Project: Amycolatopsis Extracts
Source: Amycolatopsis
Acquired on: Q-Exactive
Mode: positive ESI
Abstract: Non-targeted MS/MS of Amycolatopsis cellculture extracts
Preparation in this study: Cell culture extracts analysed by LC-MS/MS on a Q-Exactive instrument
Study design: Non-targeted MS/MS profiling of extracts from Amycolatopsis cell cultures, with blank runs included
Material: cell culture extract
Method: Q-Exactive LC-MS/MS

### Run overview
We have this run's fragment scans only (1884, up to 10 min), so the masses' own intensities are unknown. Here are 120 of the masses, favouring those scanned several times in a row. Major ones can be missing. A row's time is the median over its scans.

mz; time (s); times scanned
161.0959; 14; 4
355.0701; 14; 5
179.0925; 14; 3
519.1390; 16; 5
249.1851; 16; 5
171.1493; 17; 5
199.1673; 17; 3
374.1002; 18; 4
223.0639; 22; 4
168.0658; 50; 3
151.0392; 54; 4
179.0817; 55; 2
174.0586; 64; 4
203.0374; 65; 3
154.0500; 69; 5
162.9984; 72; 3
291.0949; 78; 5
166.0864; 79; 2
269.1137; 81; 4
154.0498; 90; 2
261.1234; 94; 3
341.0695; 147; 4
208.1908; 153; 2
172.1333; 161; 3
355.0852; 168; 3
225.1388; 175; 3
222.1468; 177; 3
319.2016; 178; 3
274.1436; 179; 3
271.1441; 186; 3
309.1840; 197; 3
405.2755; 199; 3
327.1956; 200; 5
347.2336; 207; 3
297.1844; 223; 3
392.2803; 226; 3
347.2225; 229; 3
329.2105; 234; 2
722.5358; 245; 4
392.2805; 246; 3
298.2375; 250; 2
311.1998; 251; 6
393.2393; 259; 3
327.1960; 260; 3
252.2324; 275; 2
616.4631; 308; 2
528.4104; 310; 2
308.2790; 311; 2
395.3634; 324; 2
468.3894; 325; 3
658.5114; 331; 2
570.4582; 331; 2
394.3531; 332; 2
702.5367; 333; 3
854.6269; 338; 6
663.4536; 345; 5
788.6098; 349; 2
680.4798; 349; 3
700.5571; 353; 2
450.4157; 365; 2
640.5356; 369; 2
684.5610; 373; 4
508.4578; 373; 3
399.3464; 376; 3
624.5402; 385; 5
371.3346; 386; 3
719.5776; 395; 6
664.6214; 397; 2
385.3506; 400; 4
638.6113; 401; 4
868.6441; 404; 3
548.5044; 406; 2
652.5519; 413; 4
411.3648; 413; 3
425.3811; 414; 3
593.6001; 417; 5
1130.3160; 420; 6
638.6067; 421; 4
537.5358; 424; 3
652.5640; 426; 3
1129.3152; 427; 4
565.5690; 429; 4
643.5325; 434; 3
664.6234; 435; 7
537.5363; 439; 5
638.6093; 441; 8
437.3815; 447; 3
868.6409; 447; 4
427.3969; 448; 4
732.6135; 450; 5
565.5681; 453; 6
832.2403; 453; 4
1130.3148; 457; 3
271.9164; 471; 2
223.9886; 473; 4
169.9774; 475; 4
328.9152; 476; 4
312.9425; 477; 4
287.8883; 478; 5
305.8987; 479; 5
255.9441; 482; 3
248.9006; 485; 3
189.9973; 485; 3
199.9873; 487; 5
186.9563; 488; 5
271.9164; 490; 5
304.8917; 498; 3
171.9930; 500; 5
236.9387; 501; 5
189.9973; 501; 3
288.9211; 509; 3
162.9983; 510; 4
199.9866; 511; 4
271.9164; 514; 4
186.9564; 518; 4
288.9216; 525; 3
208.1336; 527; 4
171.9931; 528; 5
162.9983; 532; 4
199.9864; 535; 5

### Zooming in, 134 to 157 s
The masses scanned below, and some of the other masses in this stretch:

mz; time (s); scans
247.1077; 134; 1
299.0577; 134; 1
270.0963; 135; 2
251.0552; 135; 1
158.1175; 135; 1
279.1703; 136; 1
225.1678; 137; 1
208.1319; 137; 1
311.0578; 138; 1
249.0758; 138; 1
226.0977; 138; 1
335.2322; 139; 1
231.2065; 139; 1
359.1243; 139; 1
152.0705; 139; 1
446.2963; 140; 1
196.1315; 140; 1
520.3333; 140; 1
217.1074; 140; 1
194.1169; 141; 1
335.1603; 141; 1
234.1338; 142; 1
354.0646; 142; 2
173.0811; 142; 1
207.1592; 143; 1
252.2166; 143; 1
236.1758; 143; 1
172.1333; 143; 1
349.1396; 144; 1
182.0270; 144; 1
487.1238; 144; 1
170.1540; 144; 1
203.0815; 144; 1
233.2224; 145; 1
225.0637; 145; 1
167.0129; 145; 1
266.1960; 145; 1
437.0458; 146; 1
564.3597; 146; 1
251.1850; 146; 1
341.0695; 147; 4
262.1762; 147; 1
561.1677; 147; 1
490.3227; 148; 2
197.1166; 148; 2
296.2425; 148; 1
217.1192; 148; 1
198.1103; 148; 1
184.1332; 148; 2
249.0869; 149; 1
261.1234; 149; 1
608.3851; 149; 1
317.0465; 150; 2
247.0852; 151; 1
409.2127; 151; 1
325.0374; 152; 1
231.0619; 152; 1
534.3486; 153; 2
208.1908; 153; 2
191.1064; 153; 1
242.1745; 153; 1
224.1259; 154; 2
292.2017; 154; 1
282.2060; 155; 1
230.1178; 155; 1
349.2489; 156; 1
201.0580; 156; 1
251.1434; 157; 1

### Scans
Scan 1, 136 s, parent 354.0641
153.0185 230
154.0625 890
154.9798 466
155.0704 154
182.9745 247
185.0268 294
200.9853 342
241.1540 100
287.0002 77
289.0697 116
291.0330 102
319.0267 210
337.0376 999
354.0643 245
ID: Tentative composition C15H16NO7S+.
Peaks: 354.0643: precursor; 337.0376: C15H13O7S+ loss of NH3; 319.0267: C15H11O6S+ loss of H2O + NH3; 291.0330: C14H11O5S+ loss of CH5NO2; 289.0697: C15H13O6+ loss of H3NOS; 200.9853: C7H5O5S+; 185.0268: C8H9O3S+; 155.0704: C8H11O3+; 154.0625: C8H10O3+•; 153.0185: C7H5O4+

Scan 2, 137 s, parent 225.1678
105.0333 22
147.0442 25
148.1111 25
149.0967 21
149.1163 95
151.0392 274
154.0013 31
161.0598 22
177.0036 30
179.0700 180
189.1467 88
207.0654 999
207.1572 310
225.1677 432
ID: Losses from the precursor: H2O to 207.1572. Low-mass fragments fit 149.1163 C7H17O3+. No confident formula. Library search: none.

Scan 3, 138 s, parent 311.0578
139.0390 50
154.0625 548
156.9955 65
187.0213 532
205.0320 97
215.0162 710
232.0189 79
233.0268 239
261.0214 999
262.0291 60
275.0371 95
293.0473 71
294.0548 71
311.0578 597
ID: C14H15O6S+; most likely C14H14O6S as [M+H]+. No structure assigned.
Peaks: 311.0578: precursor; 293.0473: C14H13O5S+ loss of H2O; 275.0371: C14H11O4S+ loss of 2 H2O; 261.0214: C13H9O4S+; 233.0268: C12H9O3S+ loss of C2H6O3; 215.0162: C12H7O2S+; 205.0320: C11H9O2S+; 187.0213: C11H7OS+; 156.9955: C6H5O3S+; 154.0625: C8H10O3+•; 139.0390: C7H7O3+
Ranked candidates for C14H14O6S [M+H]+: 0.20 COC(=O)CC(O)C(O)c1cccc2sc(C(=O)O)cc12; 0.80 something else

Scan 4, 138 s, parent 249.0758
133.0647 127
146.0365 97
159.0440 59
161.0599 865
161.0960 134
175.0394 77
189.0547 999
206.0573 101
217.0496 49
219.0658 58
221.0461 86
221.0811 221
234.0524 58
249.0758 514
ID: C13H13O5+; most likely C13H12O5 as [M+H]+. No structure assigned.
Peaks: 249.0758: precursor; 221.0811: C12H13O4+ loss of CO; 221.0461: C11H9O5+ loss of C2H4; 219.0658: C12H11O4+ loss of CH2O; 217.0496: C12H9O4+ loss of CH4O; 206.0573: C11H10O4+•; 189.0547: C11H9O3+ loss of C2H4O2; 175.0394: C10H7O3+ loss of C3H6O2; 161.0960: C11H13O+ loss of C2O4; 161.0599: C10H9O2+ loss of C3H4O3; 159.0440: C10H7O2+ loss of C3H6O3; 133.0647: C9H9O+
Ranked candidates for C13H12O5 [M+H]+: 0.15 5-hydroxy-2,3-dimethoxy-7-methylnaphthalene-1,4-dione, COC1=C(OC)C(=O)c2c(O)cc(C)cc2C1=O; 0.85 something else

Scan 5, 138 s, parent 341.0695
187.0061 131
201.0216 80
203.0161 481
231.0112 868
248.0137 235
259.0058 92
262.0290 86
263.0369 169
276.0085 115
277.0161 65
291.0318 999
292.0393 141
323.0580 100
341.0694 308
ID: Losses from the precursor: H2O to 323.0580. Candidate ion formulas, none certain: C15H17O7S+ 0.85. Top candidate: [M+H]+ of C15H16O7S. If C15H17O7S+: assigned ions: 323.0580 C15H15O6S+, 291.0318 C14H11O5S+, 277.0161 C13H9O5S+, 263.0369 C13H11O4S+, 259.0058 C13H7O4S+, 231.0112 C12H7O3S+, 203.0161 C11H7O2S+, 201.0216 C8H9O4S+, 187.0061 C7H7O4S+. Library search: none.

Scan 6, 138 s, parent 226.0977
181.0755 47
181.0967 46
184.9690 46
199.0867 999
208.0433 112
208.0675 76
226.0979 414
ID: C13H12N3O+; most likely C13H11N3O as [M+H]+. No structure assigned. A better scan would help confirm this.
Peaks: 226.0979: precursor; 199.0867: C12H11N2O+ loss of HCN; 181.0755: C12H9N2+ loss of CH3NO
Ranked candidates for C13H11N3O [M+H]+: 0.37 1-methyl-9H-pyrido[3,4-b]indole-3-carboxamide, Cc1nc(C(N)=O)cc2c1[nH]c1ccccc12; 0.63 something else

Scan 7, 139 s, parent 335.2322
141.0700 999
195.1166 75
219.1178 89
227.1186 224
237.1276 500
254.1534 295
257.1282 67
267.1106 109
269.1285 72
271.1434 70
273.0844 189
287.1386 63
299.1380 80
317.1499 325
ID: Tentative composition C19H31N2O3+.

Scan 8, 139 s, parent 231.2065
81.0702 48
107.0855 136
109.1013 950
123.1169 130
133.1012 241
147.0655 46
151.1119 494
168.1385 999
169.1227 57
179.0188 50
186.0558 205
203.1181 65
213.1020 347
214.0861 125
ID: Low-mass fragments fit 123.1169 C9H15+, 109.1013 C8H13+. No confident formula. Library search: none.

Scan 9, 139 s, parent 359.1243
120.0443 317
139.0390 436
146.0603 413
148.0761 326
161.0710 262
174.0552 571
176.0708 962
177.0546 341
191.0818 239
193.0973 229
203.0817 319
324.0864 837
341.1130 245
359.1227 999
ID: C18H19N2O6+; most likely C18H18N2O6 as [M+H]+. No structure assigned.
Peaks: 359.1227: precursor; 341.1130: C18H17N2O5+ loss of H2O; 324.0864: C18H14NO5+ loss of H2O + NH3; 203.0817: C11H11N2O2+; 193.0973: C10H13N2O2+; 191.0818: C10H11N2O2+; 177.0546: C10H9O3+; 176.0708: C10H10NO2+; 174.0552: C10H8NO2+; 161.0710: C9H9N2O+; 148.0761: C9H10NO+; 146.0603: C9H8NO+; 139.0390: C7H7O3+; 120.0443: C7H6NO+

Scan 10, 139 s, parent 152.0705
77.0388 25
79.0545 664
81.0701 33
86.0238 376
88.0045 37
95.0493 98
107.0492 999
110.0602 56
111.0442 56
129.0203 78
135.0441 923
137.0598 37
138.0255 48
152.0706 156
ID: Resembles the [M+H-H2O]+ spectrum of 3,4-dihydroxyphenylglycol (OCC(O)c1ccc(O)c(O)c1, m/z 153.0546); the precursor differs by +HN -O. Ion formula C8H10NO2+. The scaffold is a hypothesis.
Peaks: 152.0706: precursor; 135.0441: C8H7O2+ loss of NH3; 111.0442: C6H7O2+ loss of C2H3N; 110.0602: C6H8NO+ loss of C2H2O; 107.0492: C7H7O+ loss of CH3NO; 95.0493: C6H7O+ loss of C2H3NO; 81.0701: C6H9+ loss of C2HNO2; 79.0545: C6H7+ loss of C2H3NO2

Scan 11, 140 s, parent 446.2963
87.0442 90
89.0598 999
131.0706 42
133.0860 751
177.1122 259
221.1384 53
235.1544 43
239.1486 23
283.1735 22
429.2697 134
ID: C19H44NO10+; most likely C19H40O10 as [M+NH4]+. No structure assigned.
Peaks: 429.2697: C19H41O10+ loss of NH3; 235.1544: C11H23O5+; 221.1384: C10H21O5+; 177.1122: C8H17O4+; 133.0860: C6H13O3+; 131.0706: C6H11O3+; 89.0598: C4H9O2+; 87.0442: C4H7O2+
Ranked candidates for C19H40O10 [M+NH4]+: 0.27 CC(O)COCCOCCOCCOCCOCCOCCOCCOCCO; 0.09 CC(CO)OCCOCCOCCOCCOCCOCCOCCOCCO (in silico); 0.07 nonaethylene glycol monomethyl ether, COCCOCCOCCOCCOCCOCCOCCOCCOCCO; 0.04 OCCCOCCOCCOCCOCCOCCOCCOCCOCCO (in silico); 0.53 something else

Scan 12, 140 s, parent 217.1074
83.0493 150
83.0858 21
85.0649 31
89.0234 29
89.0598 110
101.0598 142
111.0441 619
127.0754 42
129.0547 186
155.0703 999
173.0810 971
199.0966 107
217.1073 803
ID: Ion formula C10H17O5+; adduct and structure open.
Peaks: 217.1073: precursor; 199.0966: C10H15O4+ loss of H2O; 173.0810: C8H13O4+ loss of C2H4O; 155.0703: C8H11O3+ loss of C2H6O2; 129.0547: C6H9O3+ loss of C4H8O2; 127.0754: C7H11O2+ loss of C3H6O3; 111.0441: C6H7O2+; 101.0598: C5H9O2+; 89.0598: C4H9O2+; 83.0493: C5H7O+

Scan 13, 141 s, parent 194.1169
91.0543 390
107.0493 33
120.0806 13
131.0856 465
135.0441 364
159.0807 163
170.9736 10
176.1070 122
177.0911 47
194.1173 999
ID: C11H16NO2+; most likely C11H15NO2 as [M+H]+. No structure assigned. Class: Tetrahydroisoquinolines.
Peaks: 194.1173: precursor; 177.0911: C11H13O2+ loss of NH3; 176.1070: C11H14NO+ loss of H2O; 159.0807: C11H11O+ loss of H2O + NH3; 135.0441: C8H7O2+ loss of C3H9N; 131.0856: C10H11+ loss of CH5NO2; 107.0493: C7H7O+ loss of C4H9NO; 91.0543: C7H7+
Ranked candidates for C11H15NO2 [M+H]+: 0.10 1,1-Dimethyl-1,2,3,4-tetrahydroisoquinoline-6,7-diol, CC1(C)NCCc2cc(O)c(O)cc21; 0.08 1-ethyl-1,2,3,4-tetrahydroisoquinoline-6,7-diol, CCC1NCCc2cc(O)c(O)cc21 (in silico); 0.05 1-ethyl-1,2,3,4-tetrahydroisoquinoline-7,8-diol, CCC1NCCc2ccc(O)c(O)c21; 0.77 something else

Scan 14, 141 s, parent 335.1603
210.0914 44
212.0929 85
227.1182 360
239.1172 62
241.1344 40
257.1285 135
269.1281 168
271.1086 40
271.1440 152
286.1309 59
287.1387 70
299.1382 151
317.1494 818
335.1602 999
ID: C17H23N2O5+; most likely C17H22N2O5 as [M+H]+. No structure assigned.
Peaks: 335.1602: precursor; 317.1494: C17H21N2O4+ loss of H2O; 299.1382: C17H19N2O3+ loss of 2 H2O; 287.1387: C16H19N2O3+ loss of CH4O2; 271.1440: C16H19N2O2+ loss of CH2O2 + H2O; 271.1086: C15H15N2O3+; 269.1281: C16H17N2O2+; 257.1285: C15H17N2O2+ loss of C2H6O3; 241.1344: C15H17N2O+ loss of C2H6O4; 239.1172: C15H15N2O+; 227.1182: C14H15N2O+; 212.0929: C10H14NO4+; 210.0914: C14H12NO+

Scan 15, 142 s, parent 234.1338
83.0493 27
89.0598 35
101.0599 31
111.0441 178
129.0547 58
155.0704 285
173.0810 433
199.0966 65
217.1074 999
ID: Ion formula C10H20NO5+; adduct and structure open.
Peaks: 217.1074: C10H17O5+ loss of NH3; 199.0966: C10H15O4+ loss of H2O + NH3; 173.0810: C8H13O4+ loss of C2H7NO; 155.0704: C8H11O3+; 129.0547: C6H9O3+; 111.0441: C6H7O2+

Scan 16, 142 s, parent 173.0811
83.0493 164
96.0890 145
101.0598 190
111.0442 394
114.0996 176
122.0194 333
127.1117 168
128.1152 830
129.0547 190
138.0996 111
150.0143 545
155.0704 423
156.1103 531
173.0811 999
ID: Tentative composition C8H13O4+. Possibly formed in the source. Some main peaks are unassigned, so the spectrum may be mixed.

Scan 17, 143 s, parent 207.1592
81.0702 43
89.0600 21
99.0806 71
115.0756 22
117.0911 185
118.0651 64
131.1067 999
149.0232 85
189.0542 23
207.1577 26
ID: C10H23O4+; most likely C10H22O4 as [M+H]+. No structure assigned.
Peaks: 207.1577: precursor; 131.1067: C7H15O2+ loss of C3H8O2; 117.0911: C6H13O2+ loss of C4H10O2; 99.0806: C6H11O+; 81.0702: C6H9+

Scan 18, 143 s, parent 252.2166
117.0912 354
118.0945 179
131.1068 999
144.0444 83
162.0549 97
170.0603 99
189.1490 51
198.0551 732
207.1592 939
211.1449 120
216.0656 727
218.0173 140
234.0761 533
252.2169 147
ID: Ion formula C12H30NO4+; adduct and structure open. A better scan would help confirm this.

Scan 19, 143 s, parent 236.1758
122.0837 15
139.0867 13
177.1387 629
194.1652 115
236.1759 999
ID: Ion formula C13H22N3O+; adduct and structure open.
Peaks: 236.1759: precursor; 194.1652: C11H20N3+ loss of C2H2O; 177.1387: C11H17N2+ loss of C2H5NO

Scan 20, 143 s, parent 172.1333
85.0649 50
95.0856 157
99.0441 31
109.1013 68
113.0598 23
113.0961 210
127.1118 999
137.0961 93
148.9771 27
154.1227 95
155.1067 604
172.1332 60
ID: Ion formula C9H18NO2+; adduct and structure open.
Peaks: 172.1332: precursor; 155.1067: C9H15O2+ loss of NH3; 154.1227: C9H16NO+ loss of H2O; 137.0961: C9H13O+ loss of H2O + NH3; 127.1118: C8H15O+ loss of CH3NO; 113.0961: C7H13O+ loss of C2H5NO; 109.1013: C8H13+ loss of CH5NO2; 95.0856: C7H11+ loss of C2H7NO2; 85.0649: C5H9O+ loss of C4H9NO

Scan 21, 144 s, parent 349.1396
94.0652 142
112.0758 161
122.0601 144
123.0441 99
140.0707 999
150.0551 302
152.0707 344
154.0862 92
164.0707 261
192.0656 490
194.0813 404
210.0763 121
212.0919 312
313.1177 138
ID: Ion formula C17H21N2O6+; adduct and structure open.
Peaks: 313.1177: C17H17N2O4+ loss of 2 H2O; 212.0919: C10H14NO4+; 210.0763: C10H12NO4+; 194.0813: C10H12NO3+; 192.0656: C10H10NO3+; 164.0707: C9H10NO2+; 154.0862: C8H12NO2+; 152.0707: C8H10NO2+; 150.0551: C8H8NO2+; 140.0707: C7H10NO2+; 123.0441: C7H7O2+; 122.0601: C7H8NO+; 112.0758: C6H10NO+; 94.0652: C6H8N+

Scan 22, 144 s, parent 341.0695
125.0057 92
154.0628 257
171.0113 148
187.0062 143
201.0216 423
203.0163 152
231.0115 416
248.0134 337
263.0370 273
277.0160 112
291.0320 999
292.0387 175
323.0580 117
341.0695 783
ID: Losses from the precursor: H2O to 323.0580. Candidate ion formulas, none certain: C15H17O7S+ 0.85. If C15H17O7S+: peaks explained: 323.0580 C15H15O6S+, 291.0320 C14H11O5S+, 277.0160 C13H9O5S+, 263.0370 C13H11O4S+, 231.0115 C12H7O3S+, 203.0163 C11H7O2S+, 201.0216 C8H9O4S+, 187.0062 C7H7O4S+, 171.0113 C7H7O3S+, 125.0057 C6H5OS+. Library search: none.

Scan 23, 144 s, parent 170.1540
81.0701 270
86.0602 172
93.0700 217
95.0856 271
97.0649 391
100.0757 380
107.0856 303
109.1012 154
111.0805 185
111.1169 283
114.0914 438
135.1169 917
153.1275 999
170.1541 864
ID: Ion formula C10H20NO+; adduct and structure open.
Peaks: 170.1541: precursor; 153.1275: C10H17O+ loss of NH3; 135.1169: C10H15+ loss of H2O + NH3; 114.0914: C6H12NO+ loss of C4H8; 111.1169: C8H15+ loss of C2H5NO; 111.0805: C7H11O+ loss of C3H9N; 109.1012: C8H13+ loss of C2H7NO; 107.0856: C8H11+; 100.0757: C5H10NO+ loss of C5H10; 97.0649: C6H9O+ loss of C4H11N; 95.0856: C7H11+ loss of C3H9NO; 93.0700: C7H9+; 86.0602: C4H8NO+ loss of C6H12; 81.0701: C6H9+ loss of C4H11NO

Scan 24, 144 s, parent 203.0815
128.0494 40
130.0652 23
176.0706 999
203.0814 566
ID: C11H11N2O2+; most likely C11H10N2O2 as [M+H]+. No structure assigned.
Peaks: 203.0814: precursor; 176.0706: C10H10NO2+ loss of HCN

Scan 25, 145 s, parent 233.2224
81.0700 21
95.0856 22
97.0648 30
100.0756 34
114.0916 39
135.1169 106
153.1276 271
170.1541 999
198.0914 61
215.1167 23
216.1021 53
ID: Candidate ion formulas, none certain: C12H29N2O2+ 0.09. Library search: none.

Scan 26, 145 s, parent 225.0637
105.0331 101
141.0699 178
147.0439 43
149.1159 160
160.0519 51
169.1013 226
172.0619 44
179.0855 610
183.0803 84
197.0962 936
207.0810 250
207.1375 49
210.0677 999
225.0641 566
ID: Comes out with scan 24, and the two masses fit one molecule, C11H10N2O2, as [M+H]+ there and [M+Na]+ here. That would make the ion C11H10N2NaO2+.

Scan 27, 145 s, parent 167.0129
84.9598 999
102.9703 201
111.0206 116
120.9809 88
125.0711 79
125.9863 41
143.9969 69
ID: Probably not a sample metabolite as such: calcium adduct ion, CaC5H7N2O2+.

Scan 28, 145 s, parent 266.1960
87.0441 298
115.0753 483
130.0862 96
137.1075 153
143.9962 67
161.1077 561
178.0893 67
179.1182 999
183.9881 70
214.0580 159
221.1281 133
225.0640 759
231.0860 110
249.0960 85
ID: Low-mass fragments fit 137.1075 C8H13N2+. No confident formula. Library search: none.

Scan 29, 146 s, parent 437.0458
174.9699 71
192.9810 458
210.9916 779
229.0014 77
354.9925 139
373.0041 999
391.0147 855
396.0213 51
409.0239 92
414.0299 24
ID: Candidate ion formulas, none certain: C16H18N2NaO7S2+ 0.12. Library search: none.

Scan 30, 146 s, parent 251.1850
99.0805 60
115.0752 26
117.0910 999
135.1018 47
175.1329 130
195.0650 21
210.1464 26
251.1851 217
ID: C12H27O5+; most likely C12H26O5 as [M+H]+. No structure assigned.
Peaks: 251.1851: precursor; 175.1329: C9H19O3+ loss of C3H8O2; 135.1018: C6H15O3+; 117.0910: C6H13O2+; 99.0805: C6H11O+
Ranked candidates for C12H26O5 [M+H]+: 0.29 CC(O)COCC(C)OC(C)COCC(C)O; 0.18 Tetrapropylene glycol, CC(O)COC(C)COC(C)COC(C)CO; 0.17 CC(O)COC(C)COCC(C)OCC(C)O; 0.09 1-[2-[2-(2-hydroxypropoxy)propoxy]propoxy]propan-2-ol, CC(O)COCC(C)OCC(C)OCC(C)O; 0.09 3-[3-[3-(3-hydroxypropoxy)propoxy]propoxy]propan-1-ol, OCCCOCCCOCCCOCCCO; 0.18 something else

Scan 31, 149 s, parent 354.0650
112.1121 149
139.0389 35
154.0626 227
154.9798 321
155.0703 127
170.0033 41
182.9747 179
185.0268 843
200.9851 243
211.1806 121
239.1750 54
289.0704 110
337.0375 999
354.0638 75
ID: Tentative composition C15H16NO7S+.
Peaks: 354.0638: precursor; 337.0375: C15H13O7S+ loss of NH3; 289.0704: C15H13O6+ loss of H3NOS; 200.9851: C7H5O5S+; 185.0268: C8H9O3S+; 155.0703: C8H11O3+; 154.0626: C8H10O3+•

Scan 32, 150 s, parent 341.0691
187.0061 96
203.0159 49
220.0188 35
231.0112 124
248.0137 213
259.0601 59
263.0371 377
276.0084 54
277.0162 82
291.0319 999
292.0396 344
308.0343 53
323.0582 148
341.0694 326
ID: Losses from the precursor: H2O to 323.0582. Candidate ion formulas, none certain: C15H17O7S+ 0.83. If C15H17O7S+: fragment formulas: 323.0582 C15H15O6S+, 291.0319 C14H11O5S+, 277.0162 C13H9O5S+, 263.0371 C13H11O4S+, 259.0601 C14H11O5+, 231.0112 C12H7O3S+, 203.0159 C11H7O2S+, 187.0061 C7H7O4S+. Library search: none.

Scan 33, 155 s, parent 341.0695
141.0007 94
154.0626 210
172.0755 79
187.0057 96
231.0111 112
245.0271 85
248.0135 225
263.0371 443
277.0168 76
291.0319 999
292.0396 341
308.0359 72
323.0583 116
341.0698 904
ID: Losses from the precursor: H2O to 323.0583. Candidate ion formulas, none certain: C15H17O7S+ 0.56; C16H13N4O3S+ 0.18. If C15H17O7S+: assigned ions: 323.0583 C15H15O6S+, 291.0319 C14H11O5S+, 277.0168 C13H9O5S+, 263.0371 C13H11O4S+, 245.0271 C13H9O3S+, 231.0111 C12H7O3S+, 187.0057 C7H7O4S+, 141.0007 C6H5O2S+. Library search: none.

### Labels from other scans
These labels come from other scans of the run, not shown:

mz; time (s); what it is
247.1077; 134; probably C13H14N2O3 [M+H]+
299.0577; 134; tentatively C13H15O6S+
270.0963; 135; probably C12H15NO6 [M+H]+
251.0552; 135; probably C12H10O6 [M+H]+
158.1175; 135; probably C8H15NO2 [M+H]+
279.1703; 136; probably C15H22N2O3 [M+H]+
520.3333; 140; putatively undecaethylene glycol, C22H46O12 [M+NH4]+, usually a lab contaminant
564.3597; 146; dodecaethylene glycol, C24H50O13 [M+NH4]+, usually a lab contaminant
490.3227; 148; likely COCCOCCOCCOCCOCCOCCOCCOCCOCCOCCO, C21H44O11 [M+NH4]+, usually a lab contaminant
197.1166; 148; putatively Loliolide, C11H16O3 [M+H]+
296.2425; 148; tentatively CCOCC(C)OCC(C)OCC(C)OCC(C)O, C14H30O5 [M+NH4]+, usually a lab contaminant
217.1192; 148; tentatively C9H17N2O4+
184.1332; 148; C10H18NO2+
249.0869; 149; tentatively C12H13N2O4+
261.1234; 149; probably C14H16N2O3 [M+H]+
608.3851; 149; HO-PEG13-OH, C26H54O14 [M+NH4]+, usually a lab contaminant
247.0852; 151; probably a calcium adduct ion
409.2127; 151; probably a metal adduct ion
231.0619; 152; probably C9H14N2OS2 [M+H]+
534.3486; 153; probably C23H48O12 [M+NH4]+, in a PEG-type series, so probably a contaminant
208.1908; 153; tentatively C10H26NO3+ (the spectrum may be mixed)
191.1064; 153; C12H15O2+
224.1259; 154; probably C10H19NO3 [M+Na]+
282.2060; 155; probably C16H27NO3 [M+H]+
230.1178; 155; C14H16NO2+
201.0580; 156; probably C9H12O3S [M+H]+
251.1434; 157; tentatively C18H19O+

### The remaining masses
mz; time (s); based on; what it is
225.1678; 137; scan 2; unknown
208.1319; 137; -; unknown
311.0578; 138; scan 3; probably C14H14O6S [M+H]+
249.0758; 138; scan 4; probably C13H12O5 [M+H]+
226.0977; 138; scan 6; probably C13H11N3O [M+H]+
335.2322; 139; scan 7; tentatively C19H31N2O3+
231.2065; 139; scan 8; unknown
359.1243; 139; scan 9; probably C18H18N2O6 [M+H]+
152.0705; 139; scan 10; C8H10NO2+
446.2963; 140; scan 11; probably C19H40O10 [M+NH4]+, in a PEG-type series, so probably a contaminant
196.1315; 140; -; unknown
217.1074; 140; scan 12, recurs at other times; C10H17O5+ (perhaps background, or a peak's tail)
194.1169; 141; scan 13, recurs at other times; probably C11H15NO2 [M+H]+ (perhaps background, or a peak's tail)
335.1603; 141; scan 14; probably C17H22N2O5 [M+H]+
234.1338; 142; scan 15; C10H20NO5+
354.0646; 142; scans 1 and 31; tentatively C15H16NO7S+
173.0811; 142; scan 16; tentatively C8H13O4+ (the spectrum may be mixed)
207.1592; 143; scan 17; probably C10H22O4 [M+H]+
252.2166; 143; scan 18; probably C12H30NO4+
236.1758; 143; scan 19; C13H22N3O+
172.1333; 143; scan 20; C9H18NO2+
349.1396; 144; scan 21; C17H21N2O6+
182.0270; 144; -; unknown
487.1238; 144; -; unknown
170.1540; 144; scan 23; C10H20NO+
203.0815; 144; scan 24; probably C11H10N2O2 [M+H]+
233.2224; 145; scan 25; unknown
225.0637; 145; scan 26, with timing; probably [M+Na]+ of the molecule that gives 203.0815 (C11H10N2O2)
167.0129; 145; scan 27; probably a calcium adduct ion
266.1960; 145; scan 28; unknown
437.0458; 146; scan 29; unknown
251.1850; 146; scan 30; probably C12H26O5 [M+H]+
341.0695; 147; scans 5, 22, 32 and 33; unknown
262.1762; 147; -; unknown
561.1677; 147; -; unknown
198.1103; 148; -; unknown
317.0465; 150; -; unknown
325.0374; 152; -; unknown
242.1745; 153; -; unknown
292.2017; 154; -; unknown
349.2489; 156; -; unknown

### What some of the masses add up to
- At 144 s, 2 masses probably come from one molecule, C11H10N2O2: 203.0815 [M+H]+ and 225.0637 [M+Na]+.